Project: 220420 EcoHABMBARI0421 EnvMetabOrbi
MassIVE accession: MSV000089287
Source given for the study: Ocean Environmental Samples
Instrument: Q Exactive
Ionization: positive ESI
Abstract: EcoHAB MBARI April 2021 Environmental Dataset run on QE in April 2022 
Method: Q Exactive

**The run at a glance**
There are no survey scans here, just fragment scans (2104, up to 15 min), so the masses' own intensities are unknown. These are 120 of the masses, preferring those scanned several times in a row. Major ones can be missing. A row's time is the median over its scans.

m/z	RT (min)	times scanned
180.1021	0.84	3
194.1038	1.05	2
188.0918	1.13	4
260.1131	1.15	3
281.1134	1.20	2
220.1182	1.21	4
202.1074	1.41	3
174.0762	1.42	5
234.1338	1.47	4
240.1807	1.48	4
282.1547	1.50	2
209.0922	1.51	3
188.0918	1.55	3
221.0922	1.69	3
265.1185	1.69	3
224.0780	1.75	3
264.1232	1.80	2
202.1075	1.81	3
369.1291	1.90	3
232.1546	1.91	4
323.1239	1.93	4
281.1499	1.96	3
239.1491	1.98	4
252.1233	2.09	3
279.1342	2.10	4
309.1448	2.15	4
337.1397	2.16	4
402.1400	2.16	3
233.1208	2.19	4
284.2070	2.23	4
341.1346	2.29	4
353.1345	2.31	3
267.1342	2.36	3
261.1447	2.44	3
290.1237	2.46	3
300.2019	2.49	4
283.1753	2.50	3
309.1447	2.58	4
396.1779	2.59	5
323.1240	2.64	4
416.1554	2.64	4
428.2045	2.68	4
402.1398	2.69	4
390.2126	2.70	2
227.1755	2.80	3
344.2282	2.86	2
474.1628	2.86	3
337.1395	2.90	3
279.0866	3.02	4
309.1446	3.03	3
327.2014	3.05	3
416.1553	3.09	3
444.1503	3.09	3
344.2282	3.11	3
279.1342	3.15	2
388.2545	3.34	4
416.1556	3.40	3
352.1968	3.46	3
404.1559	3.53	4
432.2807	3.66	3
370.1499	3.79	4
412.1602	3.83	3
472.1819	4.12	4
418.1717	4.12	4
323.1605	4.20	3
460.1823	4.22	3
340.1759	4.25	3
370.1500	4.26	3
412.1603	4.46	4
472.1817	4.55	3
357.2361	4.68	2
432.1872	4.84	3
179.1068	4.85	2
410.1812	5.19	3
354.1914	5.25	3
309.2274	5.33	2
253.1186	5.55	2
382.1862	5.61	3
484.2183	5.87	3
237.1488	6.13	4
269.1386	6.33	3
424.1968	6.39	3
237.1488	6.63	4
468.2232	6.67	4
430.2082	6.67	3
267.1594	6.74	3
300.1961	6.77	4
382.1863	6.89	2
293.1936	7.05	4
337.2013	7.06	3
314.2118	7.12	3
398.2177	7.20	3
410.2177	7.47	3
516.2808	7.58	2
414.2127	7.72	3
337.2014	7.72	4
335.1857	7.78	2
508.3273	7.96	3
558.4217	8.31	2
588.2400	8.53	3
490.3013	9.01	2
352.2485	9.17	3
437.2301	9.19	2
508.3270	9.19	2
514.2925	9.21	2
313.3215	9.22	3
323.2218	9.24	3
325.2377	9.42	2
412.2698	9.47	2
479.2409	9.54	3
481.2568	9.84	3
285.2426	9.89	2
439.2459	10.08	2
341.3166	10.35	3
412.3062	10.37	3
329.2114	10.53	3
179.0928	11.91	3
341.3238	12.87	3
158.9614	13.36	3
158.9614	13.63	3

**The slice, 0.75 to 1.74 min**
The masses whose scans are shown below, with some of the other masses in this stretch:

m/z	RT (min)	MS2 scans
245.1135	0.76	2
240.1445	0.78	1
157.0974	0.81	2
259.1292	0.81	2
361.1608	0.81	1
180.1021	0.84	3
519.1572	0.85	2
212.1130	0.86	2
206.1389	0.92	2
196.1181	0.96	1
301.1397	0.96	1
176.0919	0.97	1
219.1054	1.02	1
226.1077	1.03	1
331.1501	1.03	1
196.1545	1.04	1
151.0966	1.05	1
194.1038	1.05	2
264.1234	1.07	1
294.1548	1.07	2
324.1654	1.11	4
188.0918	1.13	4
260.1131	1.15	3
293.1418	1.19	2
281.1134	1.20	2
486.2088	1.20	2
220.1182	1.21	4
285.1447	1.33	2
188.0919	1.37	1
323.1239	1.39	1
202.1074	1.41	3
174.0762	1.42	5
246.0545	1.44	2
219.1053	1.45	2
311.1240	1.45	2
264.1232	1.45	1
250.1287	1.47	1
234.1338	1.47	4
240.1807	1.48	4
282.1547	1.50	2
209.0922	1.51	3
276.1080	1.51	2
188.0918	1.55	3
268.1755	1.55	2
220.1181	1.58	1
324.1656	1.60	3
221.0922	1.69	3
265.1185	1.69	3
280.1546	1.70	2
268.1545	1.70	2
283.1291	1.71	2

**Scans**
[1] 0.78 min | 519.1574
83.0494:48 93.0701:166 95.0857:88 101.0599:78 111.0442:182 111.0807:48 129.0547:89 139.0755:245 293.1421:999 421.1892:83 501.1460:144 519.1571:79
Precursor loses H2O to 501.1460. Fragments with one fitting formula: 139.0755 C8H11O2+, 129.0547 C6H9O3+, 111.0442 C6H7O2+, 101.0599 C5H9O2+, 95.0857 C7H11+, 93.0701 C7H9+. Ranked ion formulas (unconfirmed): C26H28N2NaO6S+ 0.08.

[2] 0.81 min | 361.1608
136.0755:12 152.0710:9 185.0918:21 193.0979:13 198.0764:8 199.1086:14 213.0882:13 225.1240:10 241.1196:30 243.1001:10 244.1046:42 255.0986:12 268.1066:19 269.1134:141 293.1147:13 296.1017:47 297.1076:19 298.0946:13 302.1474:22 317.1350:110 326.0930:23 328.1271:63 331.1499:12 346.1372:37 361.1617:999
C15H25N2O8+; most likely C15H24N2O8 as [M+H]+. No structure assigned. Estimated probability 0.97. Likely class: Carboxylic acids and derivatives.
Candidates for C15H24N2O8 [M+H]+, with the chance of each:
COC1=C(NC(C(=O)O)C(C)O)CC(O)(CO)CC1=NC=C(O)CO (in silico), p=0.06
COC1=C(NCC(C)=O)CC(O)(CO)C(O)C1=NC(C(=O)O)C(C)O, p=0.04
something else, p=0.90
Assigned peaks:
136.0755 C8H10NO+
152.0710 C8H10NO2+
185.0918 C8H13N2O3+
193.0979 C10H13N2O2+
198.0764 C9H12NO4+
199.1086 C9H15N2O3+
225.1240 C11H17N2O3+
255.0986 C11H15N2O5+
268.1066 C12H16N2O5+•
269.1134 C12H17N2O5+
302.1474 C13H22N2O6+•
317.1350 C13H21N2O7+
328.1271 C14H20N2O7+•
331.1499 C14H23N2O7+
346.1372 C14H22N2O8+•
361.1617 precursor

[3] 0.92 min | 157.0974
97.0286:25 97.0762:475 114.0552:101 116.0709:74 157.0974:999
The ion is C7H13N2O2+. Estimated probability 1.00.
Assigned peaks:
97.0286 C5H5O2+
97.0762 C5H9N2+
114.0552 C5H8NO2+
116.0709 C5H10NO2+
157.0974 precursor

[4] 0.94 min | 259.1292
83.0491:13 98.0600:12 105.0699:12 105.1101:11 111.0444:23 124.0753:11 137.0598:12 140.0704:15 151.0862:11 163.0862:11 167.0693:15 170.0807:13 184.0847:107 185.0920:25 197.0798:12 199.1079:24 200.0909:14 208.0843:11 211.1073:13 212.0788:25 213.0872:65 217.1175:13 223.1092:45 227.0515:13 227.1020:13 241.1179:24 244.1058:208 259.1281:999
The ion is C11H19N2O5+. Estimated probability 1.00.
Assigned peaks:
83.0491 C5H7O+
98.0600 C5H8NO+
105.0699 C8H9+
111.0444 C6H7O2+
124.0753 C7H10NO+
137.0598 C8H9O2+
140.0704 C7H10NO2+
151.0862 C8H11N2O+
163.0862 C9H11N2O+
170.0807 C8H12NO3+
184.0847 C8H12N2O3+•
185.0920 C8H13N2O3+
199.1079 C9H15N2O3+
211.1073 C10H15N2O3+
212.0788 C9H12N2O4+•
213.0872 C9H13N2O4+
227.1020 C10H15N2O4+
241.1179 C11H17N2O4+
244.1058 C10H16N2O5+•
259.1281 precursor

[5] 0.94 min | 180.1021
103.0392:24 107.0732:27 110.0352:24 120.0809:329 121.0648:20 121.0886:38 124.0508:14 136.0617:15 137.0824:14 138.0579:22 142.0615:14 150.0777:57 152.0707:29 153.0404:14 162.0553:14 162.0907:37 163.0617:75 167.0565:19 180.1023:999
C10H14NO2+; most likely C10H13NO2 as [M+H]+. No structure assigned. Estimated probability 0.99.
Assigned peaks:
120.0809 C8H10N+
121.0648 C8H9O+
121.0886 C8H11N+•
152.0707 C8H10NO2+
162.0907 C10H12NO+
180.1023 precursor

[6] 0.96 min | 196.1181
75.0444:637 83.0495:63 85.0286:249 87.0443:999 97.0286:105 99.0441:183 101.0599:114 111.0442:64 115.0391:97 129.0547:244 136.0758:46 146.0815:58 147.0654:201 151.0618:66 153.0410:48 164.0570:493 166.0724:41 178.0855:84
C7H18NO5+; most likely C7H14O5 as [M+NH4]+. No structure assigned. Estimated probability 0.95. Likely class: Organooxygen compounds.
Candidates for C7H14O5 [M+NH4]+, with the chance of each:
2-(dimethoxymethyl)oxolane-3,4-diol, COC(OC)C1OCC(O)C1O, p=0.04
5-(hydroxymethyl)-2,4-dimethoxyoxolan-3-ol, COC1OC(CO)C(OC)C1O, p=0.03
2-(hydroxymethyl)-4,5-dimethoxyoxolan-3-ol, COC1OC(CO)C(O)C1OC, p=0.03
something else, p=0.90
Assigned peaks:
75.0444 C3H7O2+
83.0495 C5H7O+
85.0286 C4H5O2+
87.0443 C4H7O2+
97.0286 C5H5O2+
99.0441 C5H7O2+
101.0599 C5H9O2+
111.0442 C6H7O2+
115.0391 C5H7O3+
129.0547 C6H9O3+
147.0654 C6H11O4+

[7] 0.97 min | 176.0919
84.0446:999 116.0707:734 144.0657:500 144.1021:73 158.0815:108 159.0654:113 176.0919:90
The ion is C7H14NO4+. Estimated probability 1.00. Likely class: Carboxylic acids and derivatives.
Assigned peaks:
84.0446 C4H6NO+
116.0707 C5H10NO2+
144.0657 C6H10NO3+
158.0815 C7H12NO3+
159.0654 C7H11O4+
176.0919 precursor

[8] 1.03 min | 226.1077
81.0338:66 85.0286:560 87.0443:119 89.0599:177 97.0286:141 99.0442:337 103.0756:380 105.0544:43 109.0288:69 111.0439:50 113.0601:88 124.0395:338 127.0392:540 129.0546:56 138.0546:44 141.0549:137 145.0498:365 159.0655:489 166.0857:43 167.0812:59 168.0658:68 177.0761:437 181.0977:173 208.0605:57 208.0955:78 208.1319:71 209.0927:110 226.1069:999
Formula C11H15NO4 ([M+H]+), rings plus double bonds: 5. No structure assigned.
Assigned peaks:
81.0338 C5H5O+
85.0286 C4H5O2+
87.0443 C4H7O2+
89.0599 C4H9O2+
97.0286 C5H5O2+
99.0442 C5H7O2+
103.0756 C5H11O2+
105.0544 C4H9O3+
109.0288 C6H5O2+
111.0439 C6H7O2+
113.0601 C6H9O2+
124.0395 C6H6NO2+
127.0392 C6H7O3+
129.0546 C6H9O3+
138.0546 C7H8NO2+
141.0549 C7H9O3+
145.0498 C6H9O4+
159.0655 C7H11O4+
166.0857 C9H12NO2+
168.0658 C8H10NO3+
226.1069 precursor

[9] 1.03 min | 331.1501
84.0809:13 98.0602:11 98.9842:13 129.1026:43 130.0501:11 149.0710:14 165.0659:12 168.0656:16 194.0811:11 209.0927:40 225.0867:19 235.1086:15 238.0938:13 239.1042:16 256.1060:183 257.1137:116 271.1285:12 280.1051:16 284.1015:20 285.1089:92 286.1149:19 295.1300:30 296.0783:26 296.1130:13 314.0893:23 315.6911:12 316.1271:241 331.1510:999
C14H23N2O7+; most likely C14H22N2O7 as [M+H]+. No structure assigned. Estimated probability 0.96. Likely class: Carboxylic acids and derivatives.
Assigned peaks:
84.0809 C5H10N+
98.0602 C5H8NO+
129.1026 C6H13N2O+
130.0501 C5H8NO3+
149.0710 C8H9N2O+
165.0659 C8H9N2O2+
168.0656 C8H10NO3+
194.0811 C10H12NO3+
209.0927 C10H13N2O3+
225.0867 C10H13N2O4+
235.1086 C12H15N2O3+
256.1060 C11H16N2O5+•
257.1137 C11H17N2O5+
271.1285 C12H19N2O5+
285.1089 C12H17N2O6+
295.1300 C14H19N2O5+
296.1130 C14H18NO6+
316.1271 C13H20N2O7+•
331.1510 precursor

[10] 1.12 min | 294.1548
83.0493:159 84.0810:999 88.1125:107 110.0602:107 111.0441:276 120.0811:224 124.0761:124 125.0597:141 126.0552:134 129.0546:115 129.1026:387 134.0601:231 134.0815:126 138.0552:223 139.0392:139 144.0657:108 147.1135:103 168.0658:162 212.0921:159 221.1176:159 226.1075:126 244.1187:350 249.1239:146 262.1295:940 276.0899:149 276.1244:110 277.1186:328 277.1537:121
C12H24NO7+; most likely C12H23NO7 as [M+H]+. No structure assigned. Estimated probability 0.94. Likely class: Organooxygen compounds.
Assigned peaks:
83.0493 C5H7O+
84.0810 C5H10N+
88.1125 C5H14N+
110.0602 C6H8NO+
111.0441 C6H7O2+
120.0811 C8H10N+
124.0761 C7H10NO+
125.0597 C7H9O2+
126.0552 C6H8NO2+
129.0546 C6H9O3+
134.0601 C8H8NO+
134.0815 C5H12NO3+
138.0552 C7H8NO2+
139.0392 C7H7O3+
144.0657 C6H10NO3+
212.0921 C10H14NO4+
226.1075 C11H16NO4+
244.1187 C11H18NO5+
262.1295 C11H20NO6+

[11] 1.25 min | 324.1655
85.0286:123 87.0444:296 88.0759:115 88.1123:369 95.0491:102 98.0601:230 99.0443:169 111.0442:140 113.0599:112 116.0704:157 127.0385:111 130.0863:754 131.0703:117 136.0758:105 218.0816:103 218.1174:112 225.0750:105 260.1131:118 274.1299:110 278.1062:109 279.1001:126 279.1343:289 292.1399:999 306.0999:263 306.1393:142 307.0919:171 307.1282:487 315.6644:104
C13H26NO8+; most likely C13H25NO8 as [M+H]+. No structure assigned. Estimated probability 0.92. Likely class: Organooxygen compounds. This scan alone may not settle the call.
Assigned peaks:
85.0286 C4H5O2+
87.0444 C4H7O2+
88.0759 C4H10NO+
88.1123 C5H14N+
95.0491 C6H7O+
98.0601 C5H8NO+
99.0443 C5H7O2+
111.0442 C6H7O2+
113.0599 C6H9O2+
116.0704 C5H10NO2+
127.0385 C6H7O3+
130.0863 C6H12NO2+
131.0703 C6H11O3+
136.0758 C8H10NO+
260.1131 C11H18NO6+
292.1399 C12H22NO7+

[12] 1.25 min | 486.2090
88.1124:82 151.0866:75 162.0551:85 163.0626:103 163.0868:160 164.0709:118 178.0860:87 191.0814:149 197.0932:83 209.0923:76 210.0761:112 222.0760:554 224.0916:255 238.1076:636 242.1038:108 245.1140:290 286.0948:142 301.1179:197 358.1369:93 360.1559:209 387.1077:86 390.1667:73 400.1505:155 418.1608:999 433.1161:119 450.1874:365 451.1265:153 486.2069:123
Precursor loses 2 H2O to 450.1874. Fragments with one fitting formula: 151.0866 C8H11N2O+, 88.1124 C5H14N+.

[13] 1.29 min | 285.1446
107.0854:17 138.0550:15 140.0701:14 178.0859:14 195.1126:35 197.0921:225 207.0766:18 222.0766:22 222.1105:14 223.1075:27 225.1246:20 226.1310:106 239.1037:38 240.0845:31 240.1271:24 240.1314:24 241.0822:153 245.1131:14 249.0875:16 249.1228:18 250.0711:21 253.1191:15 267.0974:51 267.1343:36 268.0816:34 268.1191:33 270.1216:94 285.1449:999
The ion is C13H21N2O5+. Estimated probability 1.00. Likely class: Carboxylic acids and derivatives.
Assigned peaks:
107.0854 C8H11+
138.0550 C7H8NO2+
140.0701 C7H10NO2+
178.0859 C10H12NO2+
195.1126 C10H15N2O2+
197.0921 C9H13N2O3+
207.0766 C10H11N2O3+
222.0766 C11H12NO4+
223.1075 C11H15N2O3+
225.1246 C11H17N2O3+
226.1310 C11H18N2O3+•
239.1037 C11H15N2O4+
241.0822 C10H13N2O5+
245.1131 C10H17N2O5+
249.1228 C13H17N2O3+
253.1191 C12H17N2O4+
267.1343 C13H19N2O4+
268.1191 C13H18NO5+
270.1216 C12H18N2O5+•
285.1449 precursor

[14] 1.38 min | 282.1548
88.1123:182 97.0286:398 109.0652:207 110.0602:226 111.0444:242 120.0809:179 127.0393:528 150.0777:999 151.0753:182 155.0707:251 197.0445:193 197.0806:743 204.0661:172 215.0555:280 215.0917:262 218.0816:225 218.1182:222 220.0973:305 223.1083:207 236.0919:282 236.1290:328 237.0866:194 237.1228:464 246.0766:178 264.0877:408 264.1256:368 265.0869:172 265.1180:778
Best ion formula, uncertain: C11H24NO7+. This scan alone may not settle the call.

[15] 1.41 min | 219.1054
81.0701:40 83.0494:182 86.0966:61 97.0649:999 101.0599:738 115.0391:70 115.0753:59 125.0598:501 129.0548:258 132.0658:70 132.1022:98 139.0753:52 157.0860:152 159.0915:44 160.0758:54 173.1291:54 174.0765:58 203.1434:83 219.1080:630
Ranked ion formulas (unconfirmed): C10H19O3S+ 0.50. If C10H19O3S+: fragments: 157.0860 C8H13O3+, 139.0753 C8H11O2+, 129.0548 C6H9O3+, 125.0598 C7H9O2+, 115.0753 C6H11O2+, 115.0391 C5H7O3+, 101.0599 C5H9O2+, 97.0649 C6H9O+, 83.0494 C5H7O+, 81.0701 C6H9+.

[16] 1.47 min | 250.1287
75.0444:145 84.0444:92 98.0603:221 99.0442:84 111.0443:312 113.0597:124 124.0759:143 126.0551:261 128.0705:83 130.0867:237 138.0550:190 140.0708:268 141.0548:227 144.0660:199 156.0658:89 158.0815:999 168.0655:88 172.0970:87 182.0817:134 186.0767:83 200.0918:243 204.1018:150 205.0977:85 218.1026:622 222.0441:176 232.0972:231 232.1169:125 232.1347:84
C10H20NO6+; most likely C10H19NO6 as [M+H]+. No structure assigned. Estimated probability 0.96. Likely class: Organooxygen compounds.
Assigned peaks:
75.0444 C3H7O2+
84.0444 C4H6NO+
98.0603 C5H8NO+
99.0442 C5H7O2+
111.0443 C6H7O2+
113.0597 C6H9O2+
124.0759 C7H10NO+
126.0551 C6H8NO2+
128.0705 C6H10NO2+
130.0867 C6H12NO2+
138.0550 C7H8NO2+
140.0708 C7H10NO2+
141.0548 C7H9O3+
144.0660 C6H10NO3+
156.0658 C7H10NO3+
158.0815 C7H12NO3+
168.0655 C8H10NO3+
172.0970 C8H14NO3+
182.0817 C9H12NO3+
186.0767 C8H12NO4+
200.0918 C9H14NO4+
218.1026 C9H16NO5+

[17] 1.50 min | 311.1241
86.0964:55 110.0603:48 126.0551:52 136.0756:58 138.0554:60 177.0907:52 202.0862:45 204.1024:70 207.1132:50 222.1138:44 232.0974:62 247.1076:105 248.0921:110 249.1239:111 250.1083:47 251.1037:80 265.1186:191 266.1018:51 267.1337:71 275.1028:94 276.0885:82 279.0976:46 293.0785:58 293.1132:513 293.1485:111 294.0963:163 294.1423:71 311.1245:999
C14H19N2O6+; most likely C14H18N2O6 as [M+H]+. No structure assigned. Estimated probability 0.86.
Assigned peaks:
86.0964 C5H12N+
110.0603 C6H8NO+
126.0551 C6H8NO2+
136.0756 C8H10NO+
138.0554 C7H8NO2+
177.0907 C11H13O2+
202.0862 C12H12NO2+
204.1024 C12H14NO2+
207.1132 C11H15N2O2+
232.0974 C13H14NO3+
247.1076 C13H15N2O3+
248.0921 C13H14NO4+
249.1239 C13H17N2O3+
250.1083 C13H16NO4+
251.1037 C12H15N2O4+
265.1186 C13H17N2O4+
266.1018 C13H16NO5+
267.1337 C13H19N2O4+
275.1028 C14H15N2O4+
279.0976 C13H15N2O5+
293.1132 C14H17N2O5+
311.1245 precursor

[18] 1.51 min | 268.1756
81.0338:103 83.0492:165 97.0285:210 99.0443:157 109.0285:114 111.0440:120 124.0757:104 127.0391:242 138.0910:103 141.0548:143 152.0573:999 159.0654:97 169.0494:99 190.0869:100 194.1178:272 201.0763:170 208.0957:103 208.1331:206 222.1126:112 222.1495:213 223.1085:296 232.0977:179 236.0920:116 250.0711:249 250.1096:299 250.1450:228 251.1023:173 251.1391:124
Best ion formula, uncertain: C11H26NO6+. This spectrum alone may not be enough to confirm it.

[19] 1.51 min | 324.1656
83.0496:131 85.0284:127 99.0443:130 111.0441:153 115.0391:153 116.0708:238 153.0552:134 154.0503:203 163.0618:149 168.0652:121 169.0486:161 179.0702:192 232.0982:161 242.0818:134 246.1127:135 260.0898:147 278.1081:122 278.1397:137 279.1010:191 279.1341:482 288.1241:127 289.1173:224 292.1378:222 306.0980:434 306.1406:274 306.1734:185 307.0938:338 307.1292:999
Fragments with one fitting formula: 116.0708 C5H10NO2+, 115.0391 C5H7O3+, 111.0441 C6H7O2+, 99.0443 C5H7O2+, 85.0284 C4H5O2+, 83.0496 C5H7O+.

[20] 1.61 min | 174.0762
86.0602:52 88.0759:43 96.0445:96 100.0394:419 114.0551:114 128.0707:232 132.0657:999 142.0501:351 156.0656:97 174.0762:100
C7H12NO4+; most likely C7H11NO4 as [M+H]+. No structure assigned. Estimated probability 0.90.
Assigned peaks:
86.0602 C4H8NO+
88.0759 C4H10NO+
96.0445 C5H6NO+
100.0394 C4H6NO2+
114.0551 C5H8NO2+
128.0707 C6H10NO2+
132.0657 C5H10NO3+
142.0501 C6H8NO3+
156.0656 C7H10NO3+
174.0762 precursor

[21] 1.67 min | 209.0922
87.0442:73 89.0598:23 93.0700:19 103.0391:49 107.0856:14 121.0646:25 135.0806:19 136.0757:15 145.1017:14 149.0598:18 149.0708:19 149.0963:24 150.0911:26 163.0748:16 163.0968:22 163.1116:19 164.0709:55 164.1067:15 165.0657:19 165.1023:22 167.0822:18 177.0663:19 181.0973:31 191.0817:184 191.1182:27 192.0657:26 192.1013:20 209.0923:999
The ion is C10H13N2O3+. Estimated probability 0.99.
Assigned peaks:
87.0442 C4H7O2+
89.0598 C4H9O2+
93.0700 C7H9+
103.0391 C4H7O3+
107.0856 C8H11+
121.0646 C8H9O+
135.0806 C9H11O+
136.0757 C8H10NO+
149.0598 C9H9O2+
149.0708 C8H9N2O+
150.0911 C9H12NO+
164.0709 C9H10NO2+
165.0657 C8H9N2O2+
165.1023 C9H13N2O+
167.0822 C8H11N2O2+
177.0663 C9H9N2O2+
181.0973 C9H13N2O2+
191.0817 C10H11N2O2+
192.0657 C10H10NO3+
209.0923 precursor

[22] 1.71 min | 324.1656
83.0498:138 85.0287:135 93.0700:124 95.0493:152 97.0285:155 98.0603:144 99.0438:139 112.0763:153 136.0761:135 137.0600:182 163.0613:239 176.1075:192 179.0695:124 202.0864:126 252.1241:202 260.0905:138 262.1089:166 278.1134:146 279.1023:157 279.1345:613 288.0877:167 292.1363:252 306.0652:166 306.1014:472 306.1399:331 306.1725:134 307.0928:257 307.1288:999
Best ion formula, uncertain: C13H26NO8+. This spectrum alone may not be enough to confirm it.

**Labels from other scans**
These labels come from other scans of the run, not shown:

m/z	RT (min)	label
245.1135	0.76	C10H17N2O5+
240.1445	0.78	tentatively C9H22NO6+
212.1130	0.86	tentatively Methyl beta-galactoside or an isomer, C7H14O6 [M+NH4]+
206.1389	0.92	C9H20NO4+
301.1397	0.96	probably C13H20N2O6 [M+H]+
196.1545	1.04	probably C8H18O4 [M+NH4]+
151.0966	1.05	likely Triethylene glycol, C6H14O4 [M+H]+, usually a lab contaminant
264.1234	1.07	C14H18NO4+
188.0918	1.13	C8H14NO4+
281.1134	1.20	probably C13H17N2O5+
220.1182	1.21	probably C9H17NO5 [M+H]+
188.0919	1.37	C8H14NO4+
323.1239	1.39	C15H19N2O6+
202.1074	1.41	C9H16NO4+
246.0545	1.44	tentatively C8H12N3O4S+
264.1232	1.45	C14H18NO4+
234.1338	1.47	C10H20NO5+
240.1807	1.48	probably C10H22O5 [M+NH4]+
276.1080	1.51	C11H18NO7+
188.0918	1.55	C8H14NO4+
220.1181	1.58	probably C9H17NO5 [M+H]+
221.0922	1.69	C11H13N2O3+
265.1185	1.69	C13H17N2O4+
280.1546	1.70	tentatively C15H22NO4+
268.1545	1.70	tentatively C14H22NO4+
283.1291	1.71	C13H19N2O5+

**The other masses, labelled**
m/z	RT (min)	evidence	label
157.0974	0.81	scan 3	C7H13N2O2+
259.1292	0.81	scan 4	C11H19N2O5+
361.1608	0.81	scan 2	probably C15H24N2O8 [M+H]+
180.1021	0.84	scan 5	probably C10H13NO2 [M+H]+
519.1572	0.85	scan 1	no label
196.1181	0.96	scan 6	probably C7H14O5 [M+NH4]+
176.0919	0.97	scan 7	C7H14NO4+
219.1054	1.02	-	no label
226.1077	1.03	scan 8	probably C11H15NO4 [M+H]+
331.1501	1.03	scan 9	probably C14H22N2O7 [M+H]+
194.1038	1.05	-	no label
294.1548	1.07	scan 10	probably C12H23NO7 [M+H]+
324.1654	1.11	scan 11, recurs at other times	probably C13H25NO8 [M+H]+ (perhaps background, or a peak's tail)
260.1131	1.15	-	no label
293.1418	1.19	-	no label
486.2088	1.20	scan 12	no label
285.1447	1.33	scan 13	C13H21N2O5+
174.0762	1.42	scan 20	probably C7H11NO4 [M+H]+
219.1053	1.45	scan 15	no label
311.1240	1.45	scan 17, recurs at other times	probably C14H18N2O6 [M+H]+ (perhaps background, or a peak's tail)
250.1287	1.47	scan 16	probably C10H19NO6 [M+H]+
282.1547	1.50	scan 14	tentatively C11H24NO7+
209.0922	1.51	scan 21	C10H13N2O3+
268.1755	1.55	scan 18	tentatively C11H26NO6+
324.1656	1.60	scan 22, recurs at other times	tentatively C13H26NO8+ (perhaps background, or a peak's tail)